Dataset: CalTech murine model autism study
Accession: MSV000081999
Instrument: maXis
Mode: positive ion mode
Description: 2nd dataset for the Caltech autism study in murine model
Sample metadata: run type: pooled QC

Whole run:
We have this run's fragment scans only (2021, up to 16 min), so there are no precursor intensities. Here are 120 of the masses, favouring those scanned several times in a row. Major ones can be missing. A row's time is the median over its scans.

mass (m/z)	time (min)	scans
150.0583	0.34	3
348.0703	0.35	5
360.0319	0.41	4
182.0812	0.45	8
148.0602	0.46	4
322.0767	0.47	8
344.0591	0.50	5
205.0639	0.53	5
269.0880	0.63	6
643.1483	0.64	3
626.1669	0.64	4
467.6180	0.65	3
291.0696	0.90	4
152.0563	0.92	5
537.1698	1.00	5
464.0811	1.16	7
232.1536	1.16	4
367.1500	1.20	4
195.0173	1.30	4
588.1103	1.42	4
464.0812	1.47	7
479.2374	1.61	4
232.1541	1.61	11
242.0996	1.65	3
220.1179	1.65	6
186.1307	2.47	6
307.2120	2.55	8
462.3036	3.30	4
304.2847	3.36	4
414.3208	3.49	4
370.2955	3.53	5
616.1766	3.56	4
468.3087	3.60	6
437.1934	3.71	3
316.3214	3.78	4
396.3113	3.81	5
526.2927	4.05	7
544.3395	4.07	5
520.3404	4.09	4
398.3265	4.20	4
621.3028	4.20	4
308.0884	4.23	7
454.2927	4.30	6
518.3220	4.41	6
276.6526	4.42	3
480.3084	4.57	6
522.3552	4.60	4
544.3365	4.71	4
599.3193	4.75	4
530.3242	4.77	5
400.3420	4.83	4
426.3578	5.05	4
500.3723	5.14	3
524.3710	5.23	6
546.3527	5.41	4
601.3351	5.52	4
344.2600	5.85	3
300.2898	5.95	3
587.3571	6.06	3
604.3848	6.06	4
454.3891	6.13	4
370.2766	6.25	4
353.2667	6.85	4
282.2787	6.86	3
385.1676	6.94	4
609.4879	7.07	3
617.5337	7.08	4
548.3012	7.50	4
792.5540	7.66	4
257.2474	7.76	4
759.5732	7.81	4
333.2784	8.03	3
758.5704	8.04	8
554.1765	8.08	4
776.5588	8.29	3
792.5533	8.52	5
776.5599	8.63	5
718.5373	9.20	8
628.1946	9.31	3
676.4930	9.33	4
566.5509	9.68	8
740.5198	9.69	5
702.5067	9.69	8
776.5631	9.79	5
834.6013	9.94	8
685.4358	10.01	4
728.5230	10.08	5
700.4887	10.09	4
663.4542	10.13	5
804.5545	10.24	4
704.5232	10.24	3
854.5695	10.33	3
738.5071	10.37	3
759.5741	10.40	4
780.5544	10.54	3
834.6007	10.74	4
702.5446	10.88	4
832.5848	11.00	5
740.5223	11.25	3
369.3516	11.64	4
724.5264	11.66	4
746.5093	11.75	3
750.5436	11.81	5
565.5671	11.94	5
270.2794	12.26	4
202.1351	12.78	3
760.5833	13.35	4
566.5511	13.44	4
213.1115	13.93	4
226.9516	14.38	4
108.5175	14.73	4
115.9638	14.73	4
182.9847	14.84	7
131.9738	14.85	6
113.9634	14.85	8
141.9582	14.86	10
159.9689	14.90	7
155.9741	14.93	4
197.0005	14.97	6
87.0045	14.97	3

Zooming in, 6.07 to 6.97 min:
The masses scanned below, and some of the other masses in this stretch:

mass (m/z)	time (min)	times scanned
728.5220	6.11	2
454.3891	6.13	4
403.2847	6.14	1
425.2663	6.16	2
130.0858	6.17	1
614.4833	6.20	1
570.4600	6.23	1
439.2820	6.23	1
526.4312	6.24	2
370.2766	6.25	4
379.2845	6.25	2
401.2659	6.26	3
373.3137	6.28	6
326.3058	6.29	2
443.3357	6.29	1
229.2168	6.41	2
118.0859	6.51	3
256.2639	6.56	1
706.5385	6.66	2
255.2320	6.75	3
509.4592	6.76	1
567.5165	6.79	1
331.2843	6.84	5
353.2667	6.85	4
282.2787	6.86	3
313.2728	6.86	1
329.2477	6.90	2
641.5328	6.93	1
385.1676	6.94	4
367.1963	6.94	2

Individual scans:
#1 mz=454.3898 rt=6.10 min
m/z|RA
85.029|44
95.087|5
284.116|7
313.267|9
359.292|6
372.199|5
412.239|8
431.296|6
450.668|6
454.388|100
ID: Tentative composition C27H52NO4+.

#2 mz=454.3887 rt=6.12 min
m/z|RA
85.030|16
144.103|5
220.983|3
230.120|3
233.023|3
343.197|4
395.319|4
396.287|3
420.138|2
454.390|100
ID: Tentative composition C27H52NO4+. A better scan would help confirm this.

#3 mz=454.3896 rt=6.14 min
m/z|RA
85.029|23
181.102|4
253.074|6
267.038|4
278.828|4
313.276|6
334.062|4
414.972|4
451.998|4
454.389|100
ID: Tentative composition C27H52NO4+. A better scan would help confirm this.

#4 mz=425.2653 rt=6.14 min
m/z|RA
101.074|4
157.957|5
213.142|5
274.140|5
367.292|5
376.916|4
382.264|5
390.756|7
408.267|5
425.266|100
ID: Tentative composition C25H38NaO4+. This ion alone may not settle the call.

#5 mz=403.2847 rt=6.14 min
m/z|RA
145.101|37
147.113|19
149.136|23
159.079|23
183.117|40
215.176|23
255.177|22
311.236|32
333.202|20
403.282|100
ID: Tentative composition C25H39O4+. Some main peaks are unassigned, so the spectrum may be mixed.

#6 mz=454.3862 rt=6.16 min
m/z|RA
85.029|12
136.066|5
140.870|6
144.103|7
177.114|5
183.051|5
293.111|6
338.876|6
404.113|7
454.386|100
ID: Small ions: 85.029 C4H5O2+. No formula scored well. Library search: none.

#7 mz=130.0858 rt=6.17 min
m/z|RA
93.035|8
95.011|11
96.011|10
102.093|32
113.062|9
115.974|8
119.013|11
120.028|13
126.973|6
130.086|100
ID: Tentative composition C6H12NO2+. A better scan would help confirm this.

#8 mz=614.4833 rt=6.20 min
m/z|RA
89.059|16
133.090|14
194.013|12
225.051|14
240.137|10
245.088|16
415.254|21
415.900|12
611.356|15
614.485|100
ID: Tentative composition C31H68NO10+.

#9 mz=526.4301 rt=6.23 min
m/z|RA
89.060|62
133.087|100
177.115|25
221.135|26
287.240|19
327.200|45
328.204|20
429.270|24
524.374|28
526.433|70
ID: Tentative composition C27H60NO8+. The call may need more than this one scan.

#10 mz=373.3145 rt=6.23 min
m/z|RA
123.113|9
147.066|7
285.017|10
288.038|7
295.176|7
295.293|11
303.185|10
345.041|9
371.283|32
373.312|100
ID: Small ions: 147.066 C7H7N4+. No formula scored well. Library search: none.

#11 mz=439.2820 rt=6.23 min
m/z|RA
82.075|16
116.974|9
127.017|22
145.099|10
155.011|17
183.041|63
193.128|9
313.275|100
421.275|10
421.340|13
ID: Likely formula C21H43O7P ([M+H]+, ion C21H44O7P+). Class: Glycerophospholipids.
Fragment ions:
- 155.011 C3H8O5P+
- 183.041 C5H12O5P+
- 313.275 C19H37O3+
Possible structures for C21H43O7P [M+H]+ (probability):
- 0.39 CCCCCCCCCCCCCCCC(=O)OCC(O)COP(=O)(O)OCC
- 0.20 CCCCCCCCCCCCCCCC(=O)OCC(O)COP(=O)(OC)OC
- 0.41 not listed

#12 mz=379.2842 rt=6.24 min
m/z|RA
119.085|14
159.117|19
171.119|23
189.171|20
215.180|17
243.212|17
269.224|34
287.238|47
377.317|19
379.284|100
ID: Tentative composition C23H39O4+.

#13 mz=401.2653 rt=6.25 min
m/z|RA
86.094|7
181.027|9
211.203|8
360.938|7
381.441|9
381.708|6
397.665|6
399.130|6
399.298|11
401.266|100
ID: Tentative composition C23H38NaO4+. This ion alone may not settle the call.

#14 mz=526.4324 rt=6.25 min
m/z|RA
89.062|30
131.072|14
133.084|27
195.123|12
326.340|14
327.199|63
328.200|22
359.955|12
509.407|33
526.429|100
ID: Tentative composition C27H60NO8+. The call may need more than this one scan.

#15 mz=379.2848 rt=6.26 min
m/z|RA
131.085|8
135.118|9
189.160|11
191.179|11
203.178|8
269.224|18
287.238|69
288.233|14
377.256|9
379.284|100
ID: Tentative composition C23H39O4+.

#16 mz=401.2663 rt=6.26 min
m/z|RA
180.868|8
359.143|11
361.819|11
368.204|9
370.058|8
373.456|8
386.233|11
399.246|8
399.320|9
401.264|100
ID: Tentative composition C23H38NaO4+. This ion alone may not settle the call.

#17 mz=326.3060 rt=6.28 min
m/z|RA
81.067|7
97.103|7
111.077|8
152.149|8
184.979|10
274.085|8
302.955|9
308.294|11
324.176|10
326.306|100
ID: Tentative composition C20H40NO2+.

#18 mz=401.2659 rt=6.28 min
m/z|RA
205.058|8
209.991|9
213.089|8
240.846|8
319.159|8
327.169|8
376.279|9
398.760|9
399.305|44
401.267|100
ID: Tentative composition C23H38NaO4+. This ion alone may not settle the call.

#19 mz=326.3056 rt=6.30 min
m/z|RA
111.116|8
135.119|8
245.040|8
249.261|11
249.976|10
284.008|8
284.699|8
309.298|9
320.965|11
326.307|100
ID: Tentative composition C20H40NO2+.

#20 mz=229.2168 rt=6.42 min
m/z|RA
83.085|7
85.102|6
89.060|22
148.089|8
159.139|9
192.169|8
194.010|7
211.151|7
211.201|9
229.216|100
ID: Composition C14H29O2+; not identified further. A better scan would help confirm this.

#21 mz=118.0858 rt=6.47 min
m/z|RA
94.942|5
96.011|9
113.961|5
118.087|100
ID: Tentative composition C5H12NO2+. A better scan would help confirm this.

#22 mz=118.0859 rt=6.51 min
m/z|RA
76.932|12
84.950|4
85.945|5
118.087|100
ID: Tentative composition C5H12NO2+.

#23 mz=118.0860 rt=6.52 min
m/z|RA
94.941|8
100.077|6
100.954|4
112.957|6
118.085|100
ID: Composition C5H12NO2+; not identified further.

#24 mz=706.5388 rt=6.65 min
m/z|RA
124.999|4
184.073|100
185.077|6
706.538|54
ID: phosphatidylcholine; PC 30:0; C38H76NO8P; [M+H]+.
Fragment ions:
- 184.073 C5H15NO4P+
- 706.538 precursor

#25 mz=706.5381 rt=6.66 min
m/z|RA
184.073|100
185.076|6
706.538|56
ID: Lipid: PC 30:0 (C38H76NO8P, [M+H]+).
Fragment ions:
- 184.073 C5H15NO4P+
- 706.538 precursor

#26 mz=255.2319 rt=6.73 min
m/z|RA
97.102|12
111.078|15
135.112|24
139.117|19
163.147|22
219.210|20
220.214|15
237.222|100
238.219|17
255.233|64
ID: Composition C16H31O2+; not identified further.

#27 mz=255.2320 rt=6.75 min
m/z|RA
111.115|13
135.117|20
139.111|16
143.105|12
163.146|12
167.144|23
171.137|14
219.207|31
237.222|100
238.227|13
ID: Composition C16H31O2+; not identified further.

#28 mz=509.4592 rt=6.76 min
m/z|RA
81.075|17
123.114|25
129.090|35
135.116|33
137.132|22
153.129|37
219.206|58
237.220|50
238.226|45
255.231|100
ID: Possibly a dimer of the ion at 255.231. Small ions: 137.132 C10H17+. No formula scored well. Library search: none.

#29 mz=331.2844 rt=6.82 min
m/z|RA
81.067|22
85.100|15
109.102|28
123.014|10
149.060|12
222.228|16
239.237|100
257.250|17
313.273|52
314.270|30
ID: Tentatively the lipid MG 16:0 (C19H38O4, [M+H]+).
Fragment ions:
- 85.100 C6H13+
- 239.237 C16H31O+ loss of C3H8O3
- 313.273 C19H37O3+ loss of H2O

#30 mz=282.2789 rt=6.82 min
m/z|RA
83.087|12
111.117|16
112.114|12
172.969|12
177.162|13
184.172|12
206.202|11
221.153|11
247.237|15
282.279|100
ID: Tentative composition C18H36NO+.

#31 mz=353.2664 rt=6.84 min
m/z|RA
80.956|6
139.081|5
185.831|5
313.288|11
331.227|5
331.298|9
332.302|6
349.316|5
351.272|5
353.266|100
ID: Appears at about the same time as scan 29, and the two masses fit one molecule, C19H38O4, as [M+H]+ there and [M+Na]+ here. That would make the ion C19H38NaO4+.

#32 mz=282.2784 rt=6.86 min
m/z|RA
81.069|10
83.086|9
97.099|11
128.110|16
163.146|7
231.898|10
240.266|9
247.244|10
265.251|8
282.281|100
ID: Mass differences fit NH3 to 265.251. No formula scored well. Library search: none.

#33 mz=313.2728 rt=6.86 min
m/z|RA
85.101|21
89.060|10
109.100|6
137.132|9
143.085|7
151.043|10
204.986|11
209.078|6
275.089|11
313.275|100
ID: Tentative composition C19H37O3+. This ion alone may not settle the call.

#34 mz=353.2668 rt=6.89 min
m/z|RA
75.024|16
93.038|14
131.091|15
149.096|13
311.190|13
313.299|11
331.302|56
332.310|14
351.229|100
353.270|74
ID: Elutes with scan 29, and the two masses fit one molecule, C19H38O4, as [M+H]+ there and [M+Na]+ here. From this scan alone: Small ions: 149.096 C10H13O+. No formula scored well. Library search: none.

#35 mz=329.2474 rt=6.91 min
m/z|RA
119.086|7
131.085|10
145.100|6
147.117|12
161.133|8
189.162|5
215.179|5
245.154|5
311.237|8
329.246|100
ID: Composition C22H33O2+; not identified further.
Fragment ions:
- 119.086 C9H11+
- 131.085 C10H11+
- 147.117 C11H15+
- 161.133 C12H17+
- 215.179 C16H23+
- 245.154 C16H21O2+ loss of C6H12
- 311.237 C22H31O+ loss of H2O
- 329.246 precursor

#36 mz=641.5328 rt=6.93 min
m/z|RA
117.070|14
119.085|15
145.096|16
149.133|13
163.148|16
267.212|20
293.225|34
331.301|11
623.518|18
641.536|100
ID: Small ions: 163.148 C12H19+, 149.133 C11H17+, 145.096 C6H13N2O2+, 119.085 C9H11+, 117.070 C9H9+. No formula scored well. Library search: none.

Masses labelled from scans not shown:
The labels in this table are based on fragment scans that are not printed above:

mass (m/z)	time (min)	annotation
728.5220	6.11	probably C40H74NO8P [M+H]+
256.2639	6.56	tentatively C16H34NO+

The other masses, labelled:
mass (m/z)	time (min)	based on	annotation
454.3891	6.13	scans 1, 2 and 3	tentatively C27H52NO4+
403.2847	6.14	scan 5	tentatively C25H39O4+ (the spectrum may be mixed)
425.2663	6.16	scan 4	tentatively C25H38NaO4+
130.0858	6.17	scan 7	tentatively C6H12NO2+
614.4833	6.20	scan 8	tentatively C31H68NO10+
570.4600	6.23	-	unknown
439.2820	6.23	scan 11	probably C21H43O7P [M+H]+
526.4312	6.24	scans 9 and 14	tentatively C27H60NO8+
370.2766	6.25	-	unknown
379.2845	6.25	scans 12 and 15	tentatively C23H39O4+
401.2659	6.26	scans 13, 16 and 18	tentatively C23H38NaO4+
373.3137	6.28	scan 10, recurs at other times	unknown (perhaps background, or a peak's tail)
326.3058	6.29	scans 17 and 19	tentatively C20H40NO2+
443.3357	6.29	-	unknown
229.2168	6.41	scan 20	probably C14H29O2+
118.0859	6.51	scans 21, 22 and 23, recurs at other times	tentatively C5H12NO2+ (perhaps background, or a peak's tail)
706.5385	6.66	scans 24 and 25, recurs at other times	PC 30:0, C38H76NO8P [M+H]+ (perhaps background, or a peak's tail)
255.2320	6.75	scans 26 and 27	probably C16H31O2+
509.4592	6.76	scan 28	unknown
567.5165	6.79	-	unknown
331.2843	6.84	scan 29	tentatively MG 16:0, C19H38O4 [M+H]+
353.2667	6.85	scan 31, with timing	probably [M+Na]+ of the molecule that gives 331.2843 (tentatively MG 16:0)
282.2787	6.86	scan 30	tentatively C18H36NO+
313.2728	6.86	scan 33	tentatively C19H37O3+
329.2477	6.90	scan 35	C22H33O2+
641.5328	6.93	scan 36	unknown
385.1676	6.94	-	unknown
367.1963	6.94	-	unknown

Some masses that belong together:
- At 6.84 min, 2 masses probably come from one molecule, tentatively MG 16:0 (C19H38O4): 331.2843 [M+H]+ and 353.2667 [M+Na]+.